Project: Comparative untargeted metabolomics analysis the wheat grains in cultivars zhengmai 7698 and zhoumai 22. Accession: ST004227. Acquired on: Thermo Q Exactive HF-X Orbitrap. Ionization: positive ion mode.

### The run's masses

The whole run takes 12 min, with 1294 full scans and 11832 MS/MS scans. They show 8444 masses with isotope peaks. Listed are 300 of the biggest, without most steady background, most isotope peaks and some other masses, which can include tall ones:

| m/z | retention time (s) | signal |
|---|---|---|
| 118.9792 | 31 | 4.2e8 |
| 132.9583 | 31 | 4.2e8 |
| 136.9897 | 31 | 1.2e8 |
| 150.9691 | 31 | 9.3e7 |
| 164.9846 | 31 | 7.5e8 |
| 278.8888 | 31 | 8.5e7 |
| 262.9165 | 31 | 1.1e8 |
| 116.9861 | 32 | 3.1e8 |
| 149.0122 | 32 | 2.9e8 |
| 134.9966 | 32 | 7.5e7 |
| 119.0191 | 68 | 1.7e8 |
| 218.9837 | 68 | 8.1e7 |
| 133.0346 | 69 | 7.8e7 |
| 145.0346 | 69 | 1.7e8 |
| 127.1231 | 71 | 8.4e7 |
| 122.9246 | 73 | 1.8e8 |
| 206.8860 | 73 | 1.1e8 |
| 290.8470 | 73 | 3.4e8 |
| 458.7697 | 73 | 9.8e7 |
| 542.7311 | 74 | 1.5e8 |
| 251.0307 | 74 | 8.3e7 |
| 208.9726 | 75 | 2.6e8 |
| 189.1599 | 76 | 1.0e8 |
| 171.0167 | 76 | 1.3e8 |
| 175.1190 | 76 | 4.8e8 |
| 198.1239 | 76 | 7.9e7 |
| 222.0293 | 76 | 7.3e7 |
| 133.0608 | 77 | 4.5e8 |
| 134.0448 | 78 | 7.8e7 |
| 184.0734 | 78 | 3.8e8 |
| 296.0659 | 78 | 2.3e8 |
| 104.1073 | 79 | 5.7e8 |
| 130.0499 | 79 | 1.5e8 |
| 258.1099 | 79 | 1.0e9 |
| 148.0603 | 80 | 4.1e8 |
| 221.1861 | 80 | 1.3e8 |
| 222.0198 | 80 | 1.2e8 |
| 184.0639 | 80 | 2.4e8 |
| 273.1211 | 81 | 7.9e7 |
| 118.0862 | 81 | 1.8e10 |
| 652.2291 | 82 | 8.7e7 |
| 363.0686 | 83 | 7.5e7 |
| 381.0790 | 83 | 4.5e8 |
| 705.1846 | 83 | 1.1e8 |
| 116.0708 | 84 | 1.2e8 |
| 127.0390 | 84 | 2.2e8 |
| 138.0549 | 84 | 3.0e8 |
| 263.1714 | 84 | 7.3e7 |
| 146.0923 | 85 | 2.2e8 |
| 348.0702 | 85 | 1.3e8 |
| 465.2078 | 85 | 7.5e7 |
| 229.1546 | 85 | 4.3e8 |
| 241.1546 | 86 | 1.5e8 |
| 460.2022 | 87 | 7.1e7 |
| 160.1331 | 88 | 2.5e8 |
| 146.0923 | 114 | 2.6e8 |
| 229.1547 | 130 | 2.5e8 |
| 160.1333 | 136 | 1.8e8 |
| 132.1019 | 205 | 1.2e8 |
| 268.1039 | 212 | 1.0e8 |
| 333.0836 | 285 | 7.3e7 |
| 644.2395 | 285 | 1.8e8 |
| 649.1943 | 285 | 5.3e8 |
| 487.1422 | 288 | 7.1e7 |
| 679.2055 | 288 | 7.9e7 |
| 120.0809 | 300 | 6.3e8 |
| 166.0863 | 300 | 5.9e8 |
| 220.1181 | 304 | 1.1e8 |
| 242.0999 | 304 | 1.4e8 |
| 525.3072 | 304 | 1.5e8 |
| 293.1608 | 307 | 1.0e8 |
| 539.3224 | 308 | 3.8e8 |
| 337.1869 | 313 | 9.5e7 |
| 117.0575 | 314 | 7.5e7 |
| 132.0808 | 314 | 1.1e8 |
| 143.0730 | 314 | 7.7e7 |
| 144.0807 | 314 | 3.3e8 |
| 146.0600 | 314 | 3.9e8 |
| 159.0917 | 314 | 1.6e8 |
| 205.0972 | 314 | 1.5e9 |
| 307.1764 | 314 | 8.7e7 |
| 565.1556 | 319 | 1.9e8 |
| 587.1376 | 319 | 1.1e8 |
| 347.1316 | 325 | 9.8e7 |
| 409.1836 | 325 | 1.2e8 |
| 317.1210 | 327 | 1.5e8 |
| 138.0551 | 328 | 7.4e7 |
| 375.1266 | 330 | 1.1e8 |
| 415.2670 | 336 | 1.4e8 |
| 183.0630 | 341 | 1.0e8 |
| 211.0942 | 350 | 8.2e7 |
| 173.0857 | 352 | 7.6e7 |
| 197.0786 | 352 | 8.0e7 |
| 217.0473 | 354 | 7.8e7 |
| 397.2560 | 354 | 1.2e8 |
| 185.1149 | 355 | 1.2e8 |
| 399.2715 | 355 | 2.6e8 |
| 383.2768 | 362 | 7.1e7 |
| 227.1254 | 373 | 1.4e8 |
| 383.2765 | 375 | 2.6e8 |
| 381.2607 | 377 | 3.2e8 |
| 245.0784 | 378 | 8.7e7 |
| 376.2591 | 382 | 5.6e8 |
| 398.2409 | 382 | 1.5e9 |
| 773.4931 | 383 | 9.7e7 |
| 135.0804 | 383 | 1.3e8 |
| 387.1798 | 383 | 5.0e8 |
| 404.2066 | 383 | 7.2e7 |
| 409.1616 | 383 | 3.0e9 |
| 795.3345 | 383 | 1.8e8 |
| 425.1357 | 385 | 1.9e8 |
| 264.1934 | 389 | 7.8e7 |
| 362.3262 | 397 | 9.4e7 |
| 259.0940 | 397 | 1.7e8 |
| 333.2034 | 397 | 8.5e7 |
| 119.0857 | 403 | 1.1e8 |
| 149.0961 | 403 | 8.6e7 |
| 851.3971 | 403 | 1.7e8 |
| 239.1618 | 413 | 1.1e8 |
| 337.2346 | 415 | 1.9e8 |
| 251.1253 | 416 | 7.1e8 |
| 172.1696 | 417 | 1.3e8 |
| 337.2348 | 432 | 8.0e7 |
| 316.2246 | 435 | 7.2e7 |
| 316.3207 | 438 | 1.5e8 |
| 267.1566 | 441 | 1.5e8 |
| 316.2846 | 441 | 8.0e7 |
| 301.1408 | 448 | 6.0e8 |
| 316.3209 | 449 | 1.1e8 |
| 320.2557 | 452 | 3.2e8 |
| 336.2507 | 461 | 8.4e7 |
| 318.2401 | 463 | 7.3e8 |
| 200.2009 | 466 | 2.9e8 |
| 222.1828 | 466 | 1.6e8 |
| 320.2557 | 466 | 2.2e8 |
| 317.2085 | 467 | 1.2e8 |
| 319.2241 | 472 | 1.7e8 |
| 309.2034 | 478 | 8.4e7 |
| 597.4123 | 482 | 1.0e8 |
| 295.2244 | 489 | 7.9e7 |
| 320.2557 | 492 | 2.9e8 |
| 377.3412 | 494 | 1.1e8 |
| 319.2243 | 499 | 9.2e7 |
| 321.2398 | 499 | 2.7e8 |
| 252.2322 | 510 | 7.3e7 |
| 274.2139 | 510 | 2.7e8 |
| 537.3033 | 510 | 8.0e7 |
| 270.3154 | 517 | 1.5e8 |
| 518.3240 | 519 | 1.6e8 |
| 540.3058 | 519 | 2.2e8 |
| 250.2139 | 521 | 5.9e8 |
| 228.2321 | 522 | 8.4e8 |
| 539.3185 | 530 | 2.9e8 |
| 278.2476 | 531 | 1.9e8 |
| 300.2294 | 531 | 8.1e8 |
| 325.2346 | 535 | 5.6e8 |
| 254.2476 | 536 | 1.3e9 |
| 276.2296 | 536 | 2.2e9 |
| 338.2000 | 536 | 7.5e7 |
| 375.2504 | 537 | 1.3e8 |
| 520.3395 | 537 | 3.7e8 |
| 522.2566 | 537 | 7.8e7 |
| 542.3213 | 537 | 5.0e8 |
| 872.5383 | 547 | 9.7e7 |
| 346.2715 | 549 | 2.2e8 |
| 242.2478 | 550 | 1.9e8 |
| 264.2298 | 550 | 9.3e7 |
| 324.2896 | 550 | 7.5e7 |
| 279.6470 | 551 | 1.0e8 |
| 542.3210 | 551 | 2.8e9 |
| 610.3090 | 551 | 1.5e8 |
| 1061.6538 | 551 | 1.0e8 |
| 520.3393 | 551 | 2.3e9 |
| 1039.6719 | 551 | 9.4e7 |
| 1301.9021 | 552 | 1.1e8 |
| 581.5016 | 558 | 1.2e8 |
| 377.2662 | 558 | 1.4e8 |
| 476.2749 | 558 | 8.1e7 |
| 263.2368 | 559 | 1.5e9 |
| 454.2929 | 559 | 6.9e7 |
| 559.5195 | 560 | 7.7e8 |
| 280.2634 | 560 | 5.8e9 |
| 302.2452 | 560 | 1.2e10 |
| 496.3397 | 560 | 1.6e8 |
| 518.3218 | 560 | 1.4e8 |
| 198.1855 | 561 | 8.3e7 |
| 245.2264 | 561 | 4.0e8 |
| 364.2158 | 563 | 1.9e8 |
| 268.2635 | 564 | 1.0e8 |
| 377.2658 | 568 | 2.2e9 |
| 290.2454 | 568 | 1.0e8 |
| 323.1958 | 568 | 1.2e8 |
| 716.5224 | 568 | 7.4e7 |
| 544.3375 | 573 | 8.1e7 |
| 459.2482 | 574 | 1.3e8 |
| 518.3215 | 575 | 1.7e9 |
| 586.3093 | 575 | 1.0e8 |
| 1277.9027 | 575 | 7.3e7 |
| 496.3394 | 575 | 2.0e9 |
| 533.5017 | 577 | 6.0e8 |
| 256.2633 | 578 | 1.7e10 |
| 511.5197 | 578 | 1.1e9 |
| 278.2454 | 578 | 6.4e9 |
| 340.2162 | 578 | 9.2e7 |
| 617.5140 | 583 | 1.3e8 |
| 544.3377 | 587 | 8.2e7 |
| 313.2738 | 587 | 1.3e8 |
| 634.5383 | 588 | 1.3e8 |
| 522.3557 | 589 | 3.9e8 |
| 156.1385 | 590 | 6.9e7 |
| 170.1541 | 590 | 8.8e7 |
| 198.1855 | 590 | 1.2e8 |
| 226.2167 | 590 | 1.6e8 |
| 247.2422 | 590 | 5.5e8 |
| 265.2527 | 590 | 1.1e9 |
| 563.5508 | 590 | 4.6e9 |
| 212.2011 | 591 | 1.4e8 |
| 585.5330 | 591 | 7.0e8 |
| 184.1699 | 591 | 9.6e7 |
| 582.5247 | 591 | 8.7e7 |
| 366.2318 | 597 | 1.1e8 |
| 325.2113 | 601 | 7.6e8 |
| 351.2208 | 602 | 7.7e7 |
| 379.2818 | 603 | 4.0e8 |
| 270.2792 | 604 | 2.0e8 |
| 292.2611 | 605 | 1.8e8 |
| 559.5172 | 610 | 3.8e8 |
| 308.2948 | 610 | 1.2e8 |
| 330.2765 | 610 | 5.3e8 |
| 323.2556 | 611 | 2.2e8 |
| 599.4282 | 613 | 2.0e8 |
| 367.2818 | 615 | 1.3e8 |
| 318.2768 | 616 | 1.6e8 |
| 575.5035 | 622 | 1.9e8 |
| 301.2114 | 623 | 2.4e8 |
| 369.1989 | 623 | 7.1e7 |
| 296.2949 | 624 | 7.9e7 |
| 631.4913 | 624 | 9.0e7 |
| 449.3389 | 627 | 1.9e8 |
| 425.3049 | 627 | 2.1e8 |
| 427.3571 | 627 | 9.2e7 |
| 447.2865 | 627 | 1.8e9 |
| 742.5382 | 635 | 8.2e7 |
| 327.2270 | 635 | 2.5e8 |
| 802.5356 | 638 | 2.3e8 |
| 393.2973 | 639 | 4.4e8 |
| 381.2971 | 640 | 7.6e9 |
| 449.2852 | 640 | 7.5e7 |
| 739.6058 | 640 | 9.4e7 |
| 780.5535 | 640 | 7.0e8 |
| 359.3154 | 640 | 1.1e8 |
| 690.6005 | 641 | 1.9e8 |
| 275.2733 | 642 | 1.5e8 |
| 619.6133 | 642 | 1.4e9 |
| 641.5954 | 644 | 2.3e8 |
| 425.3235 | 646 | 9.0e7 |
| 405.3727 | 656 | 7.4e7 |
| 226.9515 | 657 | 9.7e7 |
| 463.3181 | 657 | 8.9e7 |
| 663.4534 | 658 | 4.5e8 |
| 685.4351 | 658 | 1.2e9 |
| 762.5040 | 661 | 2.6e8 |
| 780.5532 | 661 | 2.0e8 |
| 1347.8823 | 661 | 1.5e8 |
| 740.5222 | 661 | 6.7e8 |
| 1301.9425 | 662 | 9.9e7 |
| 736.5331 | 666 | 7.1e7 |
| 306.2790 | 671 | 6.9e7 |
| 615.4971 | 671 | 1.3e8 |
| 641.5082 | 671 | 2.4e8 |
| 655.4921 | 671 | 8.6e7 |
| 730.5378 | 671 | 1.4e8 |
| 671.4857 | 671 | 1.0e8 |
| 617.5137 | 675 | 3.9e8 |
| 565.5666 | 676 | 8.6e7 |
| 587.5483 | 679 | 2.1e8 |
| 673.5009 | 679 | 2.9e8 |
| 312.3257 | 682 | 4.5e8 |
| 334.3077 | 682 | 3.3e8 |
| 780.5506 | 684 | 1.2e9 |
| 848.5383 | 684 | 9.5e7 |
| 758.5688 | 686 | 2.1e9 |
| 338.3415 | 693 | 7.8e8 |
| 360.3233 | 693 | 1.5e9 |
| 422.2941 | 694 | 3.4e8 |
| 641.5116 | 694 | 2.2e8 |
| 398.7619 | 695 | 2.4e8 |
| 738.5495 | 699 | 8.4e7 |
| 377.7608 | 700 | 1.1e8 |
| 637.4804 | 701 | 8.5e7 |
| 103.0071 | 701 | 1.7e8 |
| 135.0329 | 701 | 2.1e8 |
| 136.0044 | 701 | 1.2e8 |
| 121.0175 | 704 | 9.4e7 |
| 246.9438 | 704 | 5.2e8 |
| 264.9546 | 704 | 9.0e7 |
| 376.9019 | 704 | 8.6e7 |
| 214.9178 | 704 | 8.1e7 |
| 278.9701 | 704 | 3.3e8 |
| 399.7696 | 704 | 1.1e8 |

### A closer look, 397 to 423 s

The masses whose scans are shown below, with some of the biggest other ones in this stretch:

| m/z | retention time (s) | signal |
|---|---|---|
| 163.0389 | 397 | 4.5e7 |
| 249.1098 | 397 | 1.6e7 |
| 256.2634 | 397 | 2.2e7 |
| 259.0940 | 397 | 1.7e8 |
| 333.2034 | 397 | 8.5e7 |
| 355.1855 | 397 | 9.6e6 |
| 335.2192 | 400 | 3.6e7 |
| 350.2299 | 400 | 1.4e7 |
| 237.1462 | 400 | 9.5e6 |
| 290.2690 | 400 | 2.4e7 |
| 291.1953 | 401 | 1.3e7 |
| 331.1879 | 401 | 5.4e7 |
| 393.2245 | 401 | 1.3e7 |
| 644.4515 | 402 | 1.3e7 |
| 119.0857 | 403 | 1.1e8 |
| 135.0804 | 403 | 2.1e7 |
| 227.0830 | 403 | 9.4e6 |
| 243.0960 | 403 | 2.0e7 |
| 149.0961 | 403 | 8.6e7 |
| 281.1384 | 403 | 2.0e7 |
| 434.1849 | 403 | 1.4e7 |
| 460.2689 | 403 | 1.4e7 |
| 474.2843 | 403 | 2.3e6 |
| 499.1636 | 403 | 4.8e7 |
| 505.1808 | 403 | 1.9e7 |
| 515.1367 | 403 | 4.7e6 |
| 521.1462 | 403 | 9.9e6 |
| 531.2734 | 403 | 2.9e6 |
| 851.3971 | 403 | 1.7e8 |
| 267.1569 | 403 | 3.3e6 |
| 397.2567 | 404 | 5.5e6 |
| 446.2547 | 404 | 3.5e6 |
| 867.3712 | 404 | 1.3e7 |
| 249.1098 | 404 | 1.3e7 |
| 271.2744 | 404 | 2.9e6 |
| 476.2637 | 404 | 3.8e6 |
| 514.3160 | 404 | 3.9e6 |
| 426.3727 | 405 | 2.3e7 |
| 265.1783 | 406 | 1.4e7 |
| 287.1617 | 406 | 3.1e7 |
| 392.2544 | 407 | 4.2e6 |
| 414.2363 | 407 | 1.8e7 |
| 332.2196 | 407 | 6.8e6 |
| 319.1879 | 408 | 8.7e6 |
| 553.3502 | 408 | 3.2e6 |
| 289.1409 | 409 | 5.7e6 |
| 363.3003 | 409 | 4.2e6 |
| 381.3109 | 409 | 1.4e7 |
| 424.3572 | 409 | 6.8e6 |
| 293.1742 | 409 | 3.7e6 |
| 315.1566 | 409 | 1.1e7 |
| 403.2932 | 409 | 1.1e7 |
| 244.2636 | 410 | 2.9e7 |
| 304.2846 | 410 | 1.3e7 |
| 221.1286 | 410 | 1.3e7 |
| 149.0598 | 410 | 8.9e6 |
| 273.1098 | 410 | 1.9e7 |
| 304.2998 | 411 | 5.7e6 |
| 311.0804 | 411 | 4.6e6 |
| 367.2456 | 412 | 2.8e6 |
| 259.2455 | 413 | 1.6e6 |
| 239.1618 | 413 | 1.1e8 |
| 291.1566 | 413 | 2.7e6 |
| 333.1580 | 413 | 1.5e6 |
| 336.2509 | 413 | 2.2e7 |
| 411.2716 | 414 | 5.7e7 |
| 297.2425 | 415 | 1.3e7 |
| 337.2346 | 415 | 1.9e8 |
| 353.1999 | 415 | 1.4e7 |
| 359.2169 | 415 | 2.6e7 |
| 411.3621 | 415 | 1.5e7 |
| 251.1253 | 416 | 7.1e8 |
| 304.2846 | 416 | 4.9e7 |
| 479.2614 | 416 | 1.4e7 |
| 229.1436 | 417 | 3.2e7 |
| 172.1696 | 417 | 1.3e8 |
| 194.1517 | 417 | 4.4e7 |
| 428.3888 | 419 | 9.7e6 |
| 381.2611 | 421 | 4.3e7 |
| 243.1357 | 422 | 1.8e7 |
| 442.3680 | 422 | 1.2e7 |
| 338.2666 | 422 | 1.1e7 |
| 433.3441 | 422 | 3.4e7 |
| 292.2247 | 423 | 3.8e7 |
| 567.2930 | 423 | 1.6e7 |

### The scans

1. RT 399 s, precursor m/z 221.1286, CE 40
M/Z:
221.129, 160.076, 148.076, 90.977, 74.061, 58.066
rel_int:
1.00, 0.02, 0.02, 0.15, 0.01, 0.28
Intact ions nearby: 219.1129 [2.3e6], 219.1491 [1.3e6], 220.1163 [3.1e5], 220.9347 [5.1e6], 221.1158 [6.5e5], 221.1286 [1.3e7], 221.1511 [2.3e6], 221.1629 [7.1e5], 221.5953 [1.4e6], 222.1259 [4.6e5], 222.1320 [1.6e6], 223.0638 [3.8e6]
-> Tentatively O=c1cccc2n1CC1CC2CN(CO)C1 (C12H16N2O2, [M+H]+). Estimated probability 0.52.
Annotated peaks: 58.066 C3H8N+; 74.061 C3H8NO+; 148.076 C9H10NO+ (loss of C3H7NO); 160.076 C10H10NO+ (loss of C2H7NO); 221.129 precursor
Ranked candidates for C12H16N2O2 [M+H]+: O=c1cccc2n1CC1CC2CN(CO)C1: 0.52; CN1CC2CC(C1)C(O)n1c2cccc1=O: 0.06; not listed: 0.42

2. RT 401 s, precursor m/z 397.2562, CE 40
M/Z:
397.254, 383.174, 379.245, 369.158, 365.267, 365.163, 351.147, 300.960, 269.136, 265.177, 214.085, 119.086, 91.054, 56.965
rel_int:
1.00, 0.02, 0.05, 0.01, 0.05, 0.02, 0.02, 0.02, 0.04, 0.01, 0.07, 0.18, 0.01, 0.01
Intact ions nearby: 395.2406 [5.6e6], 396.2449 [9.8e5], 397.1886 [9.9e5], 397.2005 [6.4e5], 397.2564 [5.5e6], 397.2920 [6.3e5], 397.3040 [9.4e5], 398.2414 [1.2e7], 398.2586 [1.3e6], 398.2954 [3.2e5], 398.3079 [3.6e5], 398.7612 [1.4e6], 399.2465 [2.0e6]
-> Fragments with one fitting formula: 119.086 C9H11+, 91.054 C7H7+.

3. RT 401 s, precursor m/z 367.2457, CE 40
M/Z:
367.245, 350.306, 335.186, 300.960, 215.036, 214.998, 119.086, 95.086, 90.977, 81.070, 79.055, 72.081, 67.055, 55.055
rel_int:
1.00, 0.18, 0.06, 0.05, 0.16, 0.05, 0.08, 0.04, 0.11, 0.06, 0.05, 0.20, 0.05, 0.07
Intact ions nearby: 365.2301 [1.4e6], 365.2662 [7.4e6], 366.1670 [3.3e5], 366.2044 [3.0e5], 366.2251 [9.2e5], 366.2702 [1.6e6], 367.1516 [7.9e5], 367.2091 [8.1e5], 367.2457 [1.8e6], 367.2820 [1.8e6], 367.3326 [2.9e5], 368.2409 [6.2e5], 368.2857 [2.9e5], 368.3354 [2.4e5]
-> Fragments with one fitting formula: 119.086 C9H11+, 95.086 C7H11+, 81.070 C6H9+, 79.055 C6H7+, 72.081 C4H10N+, 67.055 C5H7+, 55.055 C4H7+. The spectrum may be mixed.

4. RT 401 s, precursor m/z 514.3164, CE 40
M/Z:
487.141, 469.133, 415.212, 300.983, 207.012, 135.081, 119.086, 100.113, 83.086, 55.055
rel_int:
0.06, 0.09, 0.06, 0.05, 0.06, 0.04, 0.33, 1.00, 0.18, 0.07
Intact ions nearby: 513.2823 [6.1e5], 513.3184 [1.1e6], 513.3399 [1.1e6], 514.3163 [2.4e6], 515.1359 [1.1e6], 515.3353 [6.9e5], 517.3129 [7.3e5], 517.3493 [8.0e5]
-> Tentative composition C30H44NO6+. Estimated probability 0.81.
Annotated peaks: 55.055 C4H7+; 83.086 C6H11+; 100.113 C6H14N+; 119.086 C9H11+; 135.081 C9H11O+; 415.212 C24H31O6+ (loss of C6H13N)

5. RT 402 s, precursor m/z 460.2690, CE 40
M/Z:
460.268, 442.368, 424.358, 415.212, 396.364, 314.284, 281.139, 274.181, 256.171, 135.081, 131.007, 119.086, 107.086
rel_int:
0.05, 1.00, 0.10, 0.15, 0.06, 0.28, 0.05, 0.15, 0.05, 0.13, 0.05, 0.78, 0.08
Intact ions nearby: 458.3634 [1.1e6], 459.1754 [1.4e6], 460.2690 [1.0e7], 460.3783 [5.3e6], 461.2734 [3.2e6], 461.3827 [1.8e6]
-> Neutral losses: C2H7N to 415.212. Fragments with one fitting formula: 135.081 C9H11O+, 119.086 C9H11+, 107.086 C8H11+.

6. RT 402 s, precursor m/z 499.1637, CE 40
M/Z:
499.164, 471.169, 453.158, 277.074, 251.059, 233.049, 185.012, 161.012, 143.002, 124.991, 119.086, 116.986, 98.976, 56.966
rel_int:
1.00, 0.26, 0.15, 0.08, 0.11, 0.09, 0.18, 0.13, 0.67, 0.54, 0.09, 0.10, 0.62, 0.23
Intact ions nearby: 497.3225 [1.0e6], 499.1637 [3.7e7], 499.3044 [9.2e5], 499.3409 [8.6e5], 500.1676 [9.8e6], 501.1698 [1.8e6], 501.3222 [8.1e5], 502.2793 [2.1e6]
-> Neutral losses: CO to 471.169, CH2O2 to 453.158. Fragments with one fitting formula: 119.086 C9H11+.

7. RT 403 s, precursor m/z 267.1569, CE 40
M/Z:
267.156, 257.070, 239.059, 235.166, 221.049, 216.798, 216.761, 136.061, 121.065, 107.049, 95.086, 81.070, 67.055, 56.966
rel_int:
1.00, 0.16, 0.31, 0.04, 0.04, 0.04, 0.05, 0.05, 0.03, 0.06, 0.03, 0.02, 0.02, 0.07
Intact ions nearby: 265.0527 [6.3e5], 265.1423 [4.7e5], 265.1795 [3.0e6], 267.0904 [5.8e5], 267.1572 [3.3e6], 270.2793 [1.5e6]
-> Fragments with one fitting formula: 95.086 C7H11+, 81.070 C6H9+, 67.055 C5H7+.

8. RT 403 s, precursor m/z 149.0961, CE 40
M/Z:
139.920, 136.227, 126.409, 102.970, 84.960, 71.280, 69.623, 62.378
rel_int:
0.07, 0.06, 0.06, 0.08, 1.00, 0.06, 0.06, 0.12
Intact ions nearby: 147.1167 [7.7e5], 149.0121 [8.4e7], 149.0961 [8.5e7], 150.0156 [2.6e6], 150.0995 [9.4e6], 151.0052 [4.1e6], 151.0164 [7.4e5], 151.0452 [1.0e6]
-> Tentative composition C10H13O+. Much of the strong signal is not assigned to this ion. The spectrum may be mixed.

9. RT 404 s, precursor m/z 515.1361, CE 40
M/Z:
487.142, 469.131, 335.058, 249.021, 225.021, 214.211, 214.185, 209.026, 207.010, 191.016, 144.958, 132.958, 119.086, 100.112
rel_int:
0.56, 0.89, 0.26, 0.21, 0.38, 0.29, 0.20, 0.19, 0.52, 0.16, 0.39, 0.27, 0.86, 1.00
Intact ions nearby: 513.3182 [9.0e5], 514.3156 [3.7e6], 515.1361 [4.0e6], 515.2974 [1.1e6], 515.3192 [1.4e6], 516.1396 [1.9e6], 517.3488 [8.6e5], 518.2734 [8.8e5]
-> Neutral losses: CO to 487.142, CH2O2 to 469.131. Fragments with one fitting formula: 119.086 C9H11+, 100.112 C6H14N+.

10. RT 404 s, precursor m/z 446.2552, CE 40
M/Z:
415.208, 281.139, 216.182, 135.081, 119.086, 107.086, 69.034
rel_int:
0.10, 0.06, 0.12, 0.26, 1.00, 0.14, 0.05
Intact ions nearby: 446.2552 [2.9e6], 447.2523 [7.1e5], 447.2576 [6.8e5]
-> C25H36NO6+; most likely C25H32O6 as [M+NH4]+. No structure assigned. Estimated probability 0.89.
Annotated peaks: 69.034 C4H5O+; 107.086 C8H11+; 119.086 C9H11+; 135.081 C9H11O+; 281.139 C15H21O5+
Ranked candidates for C25H32O6 [M+NH4]+: Cc1ccc(C2OC(C(O)CO)C3OC(c4ccc(C)c(C)c4)OC(C)C3O2)cc1C: 0.13; Cc1ccc(C2OC3COC(c4ccc(C(C)C)cc4)OC3C(C(O)CO)O2)cc1C: 0.09; Cc1ccc(C2OCC3OC(c4ccc(C(C)C)cc4)OC(C(O)CO)C3O2)cc1C: 0.05; not listed: 0.73

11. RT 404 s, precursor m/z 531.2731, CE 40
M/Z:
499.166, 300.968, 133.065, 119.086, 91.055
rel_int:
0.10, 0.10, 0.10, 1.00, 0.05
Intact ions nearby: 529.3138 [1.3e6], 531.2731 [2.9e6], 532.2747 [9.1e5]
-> Fragments with one fitting formula: 119.086 C9H11+, 91.055 C7H7+. Candidate ion formulas, none certain: C25H43N2O8S+, score 0.27.

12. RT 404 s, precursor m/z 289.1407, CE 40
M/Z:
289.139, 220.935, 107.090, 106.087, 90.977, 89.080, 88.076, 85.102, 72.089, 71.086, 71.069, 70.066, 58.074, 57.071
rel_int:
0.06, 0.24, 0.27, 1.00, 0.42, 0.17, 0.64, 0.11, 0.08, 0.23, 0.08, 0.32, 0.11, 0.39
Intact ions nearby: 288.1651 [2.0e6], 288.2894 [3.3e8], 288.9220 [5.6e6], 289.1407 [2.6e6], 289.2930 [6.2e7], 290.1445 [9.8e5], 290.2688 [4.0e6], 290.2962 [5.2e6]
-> Fragments with one fitting formula: 106.087 C4H12NO2+, 88.076 C4H10NO+, 85.102 C6H13+, 71.086 C5H11+, 70.066 C4H8N+, 57.071 C4H9+. Possible markers: 70.066 (proline immonium). The spectrum may be mixed.

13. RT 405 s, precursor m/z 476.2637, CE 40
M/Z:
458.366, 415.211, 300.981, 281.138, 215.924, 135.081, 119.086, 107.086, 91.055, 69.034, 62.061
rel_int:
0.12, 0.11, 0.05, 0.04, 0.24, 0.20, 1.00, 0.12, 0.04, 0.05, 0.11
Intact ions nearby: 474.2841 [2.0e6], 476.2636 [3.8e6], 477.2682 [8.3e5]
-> Candidate ion formulas, none certain: C26H38NO7+, score 0.55. Under C26H38NO7+: peaks explained: 415.211 C24H31O6+, 281.138 C15H21O5+, 135.081 C9H11O+, 119.086 C9H11+, 107.086 C8H11+, 91.055 C7H7+, 69.034 C4H5O+.

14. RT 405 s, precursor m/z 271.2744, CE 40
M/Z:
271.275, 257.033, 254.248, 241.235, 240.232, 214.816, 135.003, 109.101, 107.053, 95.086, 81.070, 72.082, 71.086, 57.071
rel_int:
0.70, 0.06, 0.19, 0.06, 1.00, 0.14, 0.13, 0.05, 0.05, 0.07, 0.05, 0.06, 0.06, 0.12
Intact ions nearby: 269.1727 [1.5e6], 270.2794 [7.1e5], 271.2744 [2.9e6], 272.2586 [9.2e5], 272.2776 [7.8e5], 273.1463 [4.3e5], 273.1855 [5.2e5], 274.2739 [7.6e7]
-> [M+H]+ of C16H34N2O; a weak lead is N-[3-(methylamino)propyl]dodecanamide, CCCCCCCCCCCC(=O)NCCCNC or something close to it. Estimated probability 0.59.
Annotated peaks: 57.071 C4H9+; 71.086 C5H11+; 72.082 C4H10N+; 81.070 C6H9+; 95.086 C7H11+; 109.101 C8H13+; 240.232 C15H30NO+ (loss of CH5N); 254.248 C16H32NO+ (loss of NH3); 271.275 precursor

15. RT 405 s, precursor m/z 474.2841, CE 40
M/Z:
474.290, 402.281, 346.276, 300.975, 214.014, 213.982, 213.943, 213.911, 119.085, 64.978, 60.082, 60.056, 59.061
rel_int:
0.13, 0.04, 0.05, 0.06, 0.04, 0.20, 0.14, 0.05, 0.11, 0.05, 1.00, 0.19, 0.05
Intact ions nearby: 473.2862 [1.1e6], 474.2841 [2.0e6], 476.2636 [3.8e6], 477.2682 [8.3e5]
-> Fragments with one fitting formula: 119.085 C9H11+, 60.082 C3H10N+.

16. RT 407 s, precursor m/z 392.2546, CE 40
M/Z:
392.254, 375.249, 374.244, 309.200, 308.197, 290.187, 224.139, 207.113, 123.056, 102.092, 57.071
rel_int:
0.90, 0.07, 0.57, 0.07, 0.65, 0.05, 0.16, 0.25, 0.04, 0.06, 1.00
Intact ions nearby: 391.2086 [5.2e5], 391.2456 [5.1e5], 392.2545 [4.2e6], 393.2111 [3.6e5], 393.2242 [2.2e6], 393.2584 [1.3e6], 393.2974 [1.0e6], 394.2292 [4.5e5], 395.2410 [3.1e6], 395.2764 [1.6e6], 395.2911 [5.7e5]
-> C21H34N3O4+; most likely C21H33N3O4 as [M+H]+. No structure assigned. Estimated probability 0.75.
Annotated peaks: 57.071 C4H9+; 102.092 C5H12NO+; 123.056 C6H7N2O+; 207.113 C11H15N2O2+; 224.139 C11H18N3O2+; 290.187 C16H24N3O2+; 308.197 C16H26N3O3+ (loss of C5H8O); 374.244 C21H32N3O3+ (loss of H2O); 392.254 precursor
Ranked candidates for C21H33N3O4 [M+H]+: CC(C)(C)C(=O)Nc1cc(NC(=O)C(C)(C)C)c(O)c(NC(=O)C(C)(C)C)c1 (in silico): 0.19; not listed: 0.81

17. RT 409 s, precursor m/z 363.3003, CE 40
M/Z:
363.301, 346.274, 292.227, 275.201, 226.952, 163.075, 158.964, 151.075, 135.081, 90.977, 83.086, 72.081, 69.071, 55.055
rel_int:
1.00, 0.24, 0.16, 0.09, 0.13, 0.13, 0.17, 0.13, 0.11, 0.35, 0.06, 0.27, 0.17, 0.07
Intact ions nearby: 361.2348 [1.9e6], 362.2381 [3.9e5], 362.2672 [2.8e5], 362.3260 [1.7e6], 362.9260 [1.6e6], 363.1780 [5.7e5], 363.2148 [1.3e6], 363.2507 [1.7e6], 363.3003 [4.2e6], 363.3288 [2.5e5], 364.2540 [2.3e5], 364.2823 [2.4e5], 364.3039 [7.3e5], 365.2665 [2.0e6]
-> C22H39N2O2+; most likely C22H38N2O2 as [M+H]+. No structure assigned. This scan alone may not settle the call. Estimated probability 0.75. The spectrum may be mixed.
Annotated peaks: 55.055 C4H7+; 69.071 C5H9+; 72.081 C4H10N+; 83.086 C6H11+; 135.081 C9H11O+; 151.075 C9H11O2+; 163.075 C10H11O2+; 275.201 C18H27O2+ (loss of C4H12N2); 292.227 C18H30NO2+ (loss of C4H9N); 346.274 C22H36NO2+ (loss of NH3); 363.301 precursor

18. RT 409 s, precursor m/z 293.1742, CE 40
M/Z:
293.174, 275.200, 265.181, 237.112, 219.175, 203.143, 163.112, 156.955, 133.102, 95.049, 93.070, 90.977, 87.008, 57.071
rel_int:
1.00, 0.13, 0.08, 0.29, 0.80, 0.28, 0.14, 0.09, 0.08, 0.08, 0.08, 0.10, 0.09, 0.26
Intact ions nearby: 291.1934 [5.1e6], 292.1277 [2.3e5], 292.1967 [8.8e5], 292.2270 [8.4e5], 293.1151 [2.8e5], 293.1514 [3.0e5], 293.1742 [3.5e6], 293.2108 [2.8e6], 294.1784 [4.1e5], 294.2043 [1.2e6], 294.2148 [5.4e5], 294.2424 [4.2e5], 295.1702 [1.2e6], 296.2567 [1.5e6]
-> Tentative composition C17H25O4+. Estimated probability 0.70.
Annotated peaks: 57.071 C4H9+; 87.008 C3H3O3+; 93.070 C7H9+; 95.049 C6H7O+; 133.102 C10H13+; 163.112 C11H15O+; 203.143 C14H19O+ (loss of C3H6O3); 219.175 C15H23O+ (loss of C2H2O3); 237.112 C13H17O4+ (loss of C4H8); 265.181 C16H25O3+ (loss of CO); 293.174 precursor

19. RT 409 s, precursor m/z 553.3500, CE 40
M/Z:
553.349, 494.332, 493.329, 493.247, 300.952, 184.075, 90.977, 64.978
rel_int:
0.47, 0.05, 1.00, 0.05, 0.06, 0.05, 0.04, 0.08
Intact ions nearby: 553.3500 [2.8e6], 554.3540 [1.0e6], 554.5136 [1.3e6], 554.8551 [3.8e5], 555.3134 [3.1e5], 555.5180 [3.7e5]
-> C32H50NaO6+; most likely C32H50O6 as [M+Na]+. No structure assigned. Estimated probability 0.96.
Annotated peaks: 493.329 C30H46NaO4+ (loss of C2H4O2); 553.349 precursor

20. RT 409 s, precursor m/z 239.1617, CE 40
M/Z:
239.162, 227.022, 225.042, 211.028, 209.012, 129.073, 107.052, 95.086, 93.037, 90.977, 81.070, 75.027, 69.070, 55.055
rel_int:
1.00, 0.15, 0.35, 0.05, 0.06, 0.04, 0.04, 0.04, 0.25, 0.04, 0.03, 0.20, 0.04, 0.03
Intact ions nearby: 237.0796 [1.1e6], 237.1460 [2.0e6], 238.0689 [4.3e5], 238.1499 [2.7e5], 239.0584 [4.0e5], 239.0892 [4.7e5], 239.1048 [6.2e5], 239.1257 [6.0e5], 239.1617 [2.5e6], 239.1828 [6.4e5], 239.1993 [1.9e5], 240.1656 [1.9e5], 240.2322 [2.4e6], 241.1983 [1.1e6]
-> Reads as siloxane background ion. This scan alone may not settle the call. Estimated probability 0.93. The spectrum may be mixed.

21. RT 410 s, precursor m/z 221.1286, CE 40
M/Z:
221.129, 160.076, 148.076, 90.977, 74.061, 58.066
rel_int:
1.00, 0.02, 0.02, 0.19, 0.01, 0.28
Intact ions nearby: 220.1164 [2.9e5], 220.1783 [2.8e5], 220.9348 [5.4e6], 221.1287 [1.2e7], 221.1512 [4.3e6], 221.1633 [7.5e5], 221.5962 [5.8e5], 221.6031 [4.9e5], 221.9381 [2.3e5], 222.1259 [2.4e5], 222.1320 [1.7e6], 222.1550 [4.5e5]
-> Tentatively O=c1cccc2n1CC1CC2CN(CO)C1 (C12H16N2O2, [M+H]+). Estimated probability 0.52.
Annotated peaks: 58.066 C3H8N+; 74.061 C3H8NO+; 148.076 C9H10NO+ (loss of C3H7NO); 160.076 C10H10NO+ (loss of C2H7NO); 221.129 precursor
Ranked candidates for C12H16N2O2 [M+H]+: O=c1cccc2n1CC1CC2CN(CO)C1: 0.52; CN1CC2CC(C1)C(O)n1c2cccc1=O: 0.06; not listed: 0.42

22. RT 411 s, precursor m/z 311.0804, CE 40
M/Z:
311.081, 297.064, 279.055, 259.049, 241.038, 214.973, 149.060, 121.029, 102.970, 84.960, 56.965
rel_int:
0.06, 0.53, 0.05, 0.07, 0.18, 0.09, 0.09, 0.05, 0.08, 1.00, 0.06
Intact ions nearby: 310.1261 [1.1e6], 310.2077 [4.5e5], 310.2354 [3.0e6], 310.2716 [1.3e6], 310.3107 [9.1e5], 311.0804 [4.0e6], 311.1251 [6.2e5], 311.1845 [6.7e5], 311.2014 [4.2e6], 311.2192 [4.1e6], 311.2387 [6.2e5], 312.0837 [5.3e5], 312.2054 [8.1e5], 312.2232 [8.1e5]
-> Likely calcium adduct ion: CaC13H19O6+. Estimated probability 0.69. The spectrum may be mixed.

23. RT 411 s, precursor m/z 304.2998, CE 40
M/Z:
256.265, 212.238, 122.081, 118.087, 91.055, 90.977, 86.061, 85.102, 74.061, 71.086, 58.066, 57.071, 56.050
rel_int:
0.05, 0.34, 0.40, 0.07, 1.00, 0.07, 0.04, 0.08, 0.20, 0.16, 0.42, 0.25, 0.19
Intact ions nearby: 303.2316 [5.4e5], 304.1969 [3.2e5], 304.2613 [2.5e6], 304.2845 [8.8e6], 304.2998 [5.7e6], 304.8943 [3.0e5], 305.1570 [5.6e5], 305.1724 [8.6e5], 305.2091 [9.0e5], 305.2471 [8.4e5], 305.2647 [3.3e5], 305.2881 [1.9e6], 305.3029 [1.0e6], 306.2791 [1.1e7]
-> Fragments with one fitting formula: 91.055 C7H7+, 85.102 C6H13+, 74.061 C3H8NO+, 71.086 C5H11+, 58.066 C3H8N+, 57.071 C4H9+, 56.050 C3H6N+. Possible markers: 91.055 (benzyl or tropylium). The spectrum may be mixed.

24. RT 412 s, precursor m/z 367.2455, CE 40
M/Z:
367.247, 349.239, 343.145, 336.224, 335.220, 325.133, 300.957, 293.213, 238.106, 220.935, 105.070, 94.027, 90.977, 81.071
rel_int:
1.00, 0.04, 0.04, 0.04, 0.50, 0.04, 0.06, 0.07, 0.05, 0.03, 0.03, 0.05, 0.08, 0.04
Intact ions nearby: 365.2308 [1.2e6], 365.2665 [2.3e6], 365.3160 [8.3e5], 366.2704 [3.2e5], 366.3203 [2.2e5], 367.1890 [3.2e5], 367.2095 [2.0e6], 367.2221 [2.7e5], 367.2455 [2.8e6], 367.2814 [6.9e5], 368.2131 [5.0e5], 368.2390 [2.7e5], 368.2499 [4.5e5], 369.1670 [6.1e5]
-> Neutral losses: CH4O to 335.220. Fragments with one fitting formula: 105.070 C8H9+, 81.071 C6H9+. The spectrum may be mixed.

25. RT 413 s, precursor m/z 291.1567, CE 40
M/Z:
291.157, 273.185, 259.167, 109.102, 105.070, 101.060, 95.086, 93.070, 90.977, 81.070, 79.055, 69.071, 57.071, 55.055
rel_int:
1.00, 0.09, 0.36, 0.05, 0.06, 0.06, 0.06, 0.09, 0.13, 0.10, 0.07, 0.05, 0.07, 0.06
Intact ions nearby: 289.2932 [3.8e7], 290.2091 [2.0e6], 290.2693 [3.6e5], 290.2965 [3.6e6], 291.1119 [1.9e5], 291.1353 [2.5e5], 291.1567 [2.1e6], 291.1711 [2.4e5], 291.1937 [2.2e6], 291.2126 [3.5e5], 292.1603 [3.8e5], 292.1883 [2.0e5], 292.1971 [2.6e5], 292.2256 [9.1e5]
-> C15H24NaO4+; most likely C15H24O4 as [M+Na]+. No structure assigned. Estimated probability 0.84. The spectrum may be mixed.
Annotated peaks: 55.055 C4H7+; 57.071 C4H9+; 69.071 C5H9+; 79.055 C6H7+; 81.070 C6H9+; 93.070 C7H9+; 95.086 C7H11+; 101.060 C5H9O2+; 105.070 C8H9+; 109.102 C8H13+; 291.157 precursor

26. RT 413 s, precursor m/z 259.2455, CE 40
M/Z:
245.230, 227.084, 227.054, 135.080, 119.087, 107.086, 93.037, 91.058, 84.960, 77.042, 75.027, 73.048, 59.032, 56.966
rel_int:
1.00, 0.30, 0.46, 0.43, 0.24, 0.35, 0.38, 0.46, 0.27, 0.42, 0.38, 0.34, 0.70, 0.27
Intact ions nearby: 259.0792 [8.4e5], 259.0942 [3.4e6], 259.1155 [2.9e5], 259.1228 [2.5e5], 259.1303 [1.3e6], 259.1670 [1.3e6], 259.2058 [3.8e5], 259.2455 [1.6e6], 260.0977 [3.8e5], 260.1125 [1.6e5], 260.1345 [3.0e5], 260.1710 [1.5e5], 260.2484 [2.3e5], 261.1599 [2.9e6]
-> No confident match or formula. The spectrum may be mixed.

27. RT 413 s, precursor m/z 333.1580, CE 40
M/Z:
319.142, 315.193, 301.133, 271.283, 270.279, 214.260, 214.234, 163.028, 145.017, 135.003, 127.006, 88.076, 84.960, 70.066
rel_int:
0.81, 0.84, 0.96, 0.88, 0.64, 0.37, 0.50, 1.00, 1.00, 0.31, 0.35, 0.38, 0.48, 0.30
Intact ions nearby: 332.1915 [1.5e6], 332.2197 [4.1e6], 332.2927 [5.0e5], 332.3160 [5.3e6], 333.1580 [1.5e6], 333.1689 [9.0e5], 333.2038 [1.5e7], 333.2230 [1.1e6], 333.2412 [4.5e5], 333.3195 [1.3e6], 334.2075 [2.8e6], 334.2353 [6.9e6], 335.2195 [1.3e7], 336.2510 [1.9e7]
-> Neutral losses: CH4O to 301.133. Fragments with one fitting formula: 88.076 C4H10NO+, 70.066 C4H8N+. Possible markers: 70.066 (proline immonium). The spectrum may be mixed.

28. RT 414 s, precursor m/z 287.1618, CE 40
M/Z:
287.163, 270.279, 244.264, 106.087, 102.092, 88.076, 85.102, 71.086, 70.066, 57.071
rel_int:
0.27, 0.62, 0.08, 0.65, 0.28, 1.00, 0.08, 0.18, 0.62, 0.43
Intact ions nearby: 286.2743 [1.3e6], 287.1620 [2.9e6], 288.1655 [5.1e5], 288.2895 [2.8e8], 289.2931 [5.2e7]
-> Fragments with one fitting formula: 106.087 C4H12NO2+, 102.092 C5H12NO+, 88.076 C4H10NO+, 85.102 C6H13+, 71.086 C5H11+, 70.066 C4H8N+, 57.071 C4H9+. Possible markers: 70.066 (proline immonium).

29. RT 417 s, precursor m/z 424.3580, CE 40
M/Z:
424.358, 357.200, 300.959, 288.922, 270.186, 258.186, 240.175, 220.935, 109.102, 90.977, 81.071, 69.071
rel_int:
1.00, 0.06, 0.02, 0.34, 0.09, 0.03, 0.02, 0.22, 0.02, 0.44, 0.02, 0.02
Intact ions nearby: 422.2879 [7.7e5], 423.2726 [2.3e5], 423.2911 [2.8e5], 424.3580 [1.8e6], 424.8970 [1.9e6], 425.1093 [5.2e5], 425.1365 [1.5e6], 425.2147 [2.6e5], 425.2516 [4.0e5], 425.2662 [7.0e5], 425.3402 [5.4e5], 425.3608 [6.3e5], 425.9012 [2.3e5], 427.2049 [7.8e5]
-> Tentative composition C29H46NO+. Another ion of the same compound would help confirm this. Much of the strong signal is not assigned to this ion. The spectrum may be mixed.

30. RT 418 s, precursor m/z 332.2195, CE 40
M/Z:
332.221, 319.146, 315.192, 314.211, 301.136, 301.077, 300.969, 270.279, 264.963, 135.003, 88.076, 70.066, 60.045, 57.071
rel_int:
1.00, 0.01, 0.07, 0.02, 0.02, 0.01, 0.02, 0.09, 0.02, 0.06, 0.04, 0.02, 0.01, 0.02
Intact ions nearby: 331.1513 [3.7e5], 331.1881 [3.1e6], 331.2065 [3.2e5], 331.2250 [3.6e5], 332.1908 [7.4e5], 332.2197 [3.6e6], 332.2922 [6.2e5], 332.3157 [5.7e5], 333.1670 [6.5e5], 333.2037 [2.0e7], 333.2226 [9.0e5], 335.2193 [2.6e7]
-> Tentative composition C20H30NO3+.

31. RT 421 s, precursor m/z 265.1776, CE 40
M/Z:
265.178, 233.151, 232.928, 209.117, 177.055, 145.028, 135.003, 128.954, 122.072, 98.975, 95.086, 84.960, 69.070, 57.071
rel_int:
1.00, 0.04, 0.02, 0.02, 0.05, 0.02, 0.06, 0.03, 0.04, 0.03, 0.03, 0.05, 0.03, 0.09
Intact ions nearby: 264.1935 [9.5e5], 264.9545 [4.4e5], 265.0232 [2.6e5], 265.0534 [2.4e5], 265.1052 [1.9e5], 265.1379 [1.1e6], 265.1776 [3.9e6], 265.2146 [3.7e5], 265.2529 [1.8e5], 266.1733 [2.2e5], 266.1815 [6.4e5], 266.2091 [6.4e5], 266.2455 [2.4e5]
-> Tentative composition C14H26NaO3+. This scan alone may not settle the call.

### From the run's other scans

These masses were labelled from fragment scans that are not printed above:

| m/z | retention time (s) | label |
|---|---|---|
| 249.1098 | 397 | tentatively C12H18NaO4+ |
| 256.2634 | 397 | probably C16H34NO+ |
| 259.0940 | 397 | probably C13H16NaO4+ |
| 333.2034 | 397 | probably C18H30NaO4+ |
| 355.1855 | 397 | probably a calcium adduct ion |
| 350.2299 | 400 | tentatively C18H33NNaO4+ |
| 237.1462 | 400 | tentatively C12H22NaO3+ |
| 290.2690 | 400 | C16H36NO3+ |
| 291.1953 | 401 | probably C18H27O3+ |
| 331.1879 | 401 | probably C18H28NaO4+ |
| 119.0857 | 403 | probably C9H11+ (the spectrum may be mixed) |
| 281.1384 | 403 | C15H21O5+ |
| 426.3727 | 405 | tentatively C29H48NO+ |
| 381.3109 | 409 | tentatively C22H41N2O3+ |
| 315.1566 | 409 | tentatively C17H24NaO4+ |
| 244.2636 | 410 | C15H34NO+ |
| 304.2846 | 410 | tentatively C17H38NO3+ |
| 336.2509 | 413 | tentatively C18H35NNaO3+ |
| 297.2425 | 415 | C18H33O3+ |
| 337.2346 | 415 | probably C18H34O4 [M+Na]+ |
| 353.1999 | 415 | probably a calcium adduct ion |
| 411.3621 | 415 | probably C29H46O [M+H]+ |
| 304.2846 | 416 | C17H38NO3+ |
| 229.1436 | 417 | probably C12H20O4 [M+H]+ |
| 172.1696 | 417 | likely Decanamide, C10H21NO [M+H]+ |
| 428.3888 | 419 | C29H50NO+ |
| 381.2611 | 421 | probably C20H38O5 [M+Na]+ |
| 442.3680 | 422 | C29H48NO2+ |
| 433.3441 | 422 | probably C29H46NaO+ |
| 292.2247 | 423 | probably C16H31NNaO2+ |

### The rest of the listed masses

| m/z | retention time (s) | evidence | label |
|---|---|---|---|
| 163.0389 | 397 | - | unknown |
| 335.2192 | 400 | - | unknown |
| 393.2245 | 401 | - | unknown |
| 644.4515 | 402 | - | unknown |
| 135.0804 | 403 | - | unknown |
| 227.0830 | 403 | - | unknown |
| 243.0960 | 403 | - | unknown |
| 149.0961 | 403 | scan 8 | tentatively C10H13O+ (the spectrum may be mixed) |
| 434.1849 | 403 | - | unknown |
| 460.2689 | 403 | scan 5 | unknown |
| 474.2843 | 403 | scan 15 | unknown |
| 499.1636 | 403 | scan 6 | unknown |
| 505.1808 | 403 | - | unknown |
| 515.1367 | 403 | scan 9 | unknown |
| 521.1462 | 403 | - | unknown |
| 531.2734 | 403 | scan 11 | unknown |
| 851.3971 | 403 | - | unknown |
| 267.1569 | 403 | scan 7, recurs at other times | unknown (perhaps background, or a peak's tail) |
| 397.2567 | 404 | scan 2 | unknown |
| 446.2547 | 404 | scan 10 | probably C25H32O6 [M+NH4]+ |
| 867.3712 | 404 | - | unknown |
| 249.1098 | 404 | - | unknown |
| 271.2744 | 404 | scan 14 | tentatively N-[3-(methylamino)propyl]dodecanamide or an isomer, C16H34N2O [M+H]+, usually a lab contaminant |
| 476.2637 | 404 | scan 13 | unknown |
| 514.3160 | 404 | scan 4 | tentatively C30H44NO6+ |
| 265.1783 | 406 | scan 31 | tentatively C14H26NaO3+ |
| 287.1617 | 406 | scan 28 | unknown |
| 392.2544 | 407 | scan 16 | probably C21H33N3O4 [M+H]+ |
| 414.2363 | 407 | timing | probably [M+Na]+ of the molecule that gives 392.2544 (C21H33N3O4) |
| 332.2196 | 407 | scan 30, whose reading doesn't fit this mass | unknown |
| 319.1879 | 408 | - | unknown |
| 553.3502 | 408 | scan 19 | probably C32H50O6 [M+Na]+ |
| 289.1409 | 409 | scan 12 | unknown |
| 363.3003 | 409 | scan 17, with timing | probably [M+H-H2O]+ of the molecule that gives 381.3109 (tentatively C22H40N2O3) |
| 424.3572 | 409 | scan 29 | tentatively C29H46NO+ (the spectrum may be mixed) |
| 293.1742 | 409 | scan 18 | tentatively C17H25O4+ |
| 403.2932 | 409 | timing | probably [M+Na]+ of the molecule that gives 381.3109 (tentatively C22H40N2O3) |
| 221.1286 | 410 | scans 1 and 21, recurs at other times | tentatively O=c1cccc2n1CC1CC2CN(CO)C1, C12H16N2O2 [M+H]+ (perhaps background, or a peak's tail) |
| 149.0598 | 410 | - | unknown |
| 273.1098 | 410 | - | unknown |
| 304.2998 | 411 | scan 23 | unknown |
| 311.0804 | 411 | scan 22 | probably a calcium adduct ion |
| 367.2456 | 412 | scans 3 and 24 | unknown |
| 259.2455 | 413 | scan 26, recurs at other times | unknown (perhaps background, or a peak's tail) |
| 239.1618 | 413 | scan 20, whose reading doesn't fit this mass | unknown |
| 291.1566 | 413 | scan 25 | probably C15H24O4 [M+Na]+ (the spectrum may be mixed) |
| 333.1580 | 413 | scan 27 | unknown |
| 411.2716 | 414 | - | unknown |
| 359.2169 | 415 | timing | probably [M+2Na-H]+ of the molecule that gives 337.2346 (C18H34O4) |
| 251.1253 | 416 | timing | probably [M+Na]+ of the molecule that gives 229.1436 (C12H20O4) |
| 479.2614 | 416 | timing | probably [2M+Na]+ of the molecule that gives 229.1436 (C12H20O4) |
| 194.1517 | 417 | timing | probably [M+Na]+ of the molecule that gives 172.1696 (likely Decanamide) |
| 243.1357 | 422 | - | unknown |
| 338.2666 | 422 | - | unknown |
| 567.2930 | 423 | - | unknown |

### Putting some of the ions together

- At 407 s, 2 masses probably come from one molecule, C21H33N3O4: 392.2544 [M+H]+ and 414.2363 [M+Na]+.
- At 409 s, 3 masses probably come from one molecule, C22H40N2O3: 381.3109 [M+H]+, 403.2932 [M+Na]+ and 363.3003 [M+H-H2O]+.
- At 415 s, 2 masses probably come from one molecule, C18H34O4: 337.2346 [M+Na]+ and 359.2169 [M+2Na-H]+.
- At 417 s, 3 masses probably come from one molecule, C12H20O4: 229.1436 [M+H]+, 251.1253 [M+Na]+ and 479.2614 [2M+Na]+.
- At 417 s, 2 masses probably come from one molecule, likely Decanamide (C10H21NO): 172.1696 [M+H]+ and 194.1517 [M+Na]+.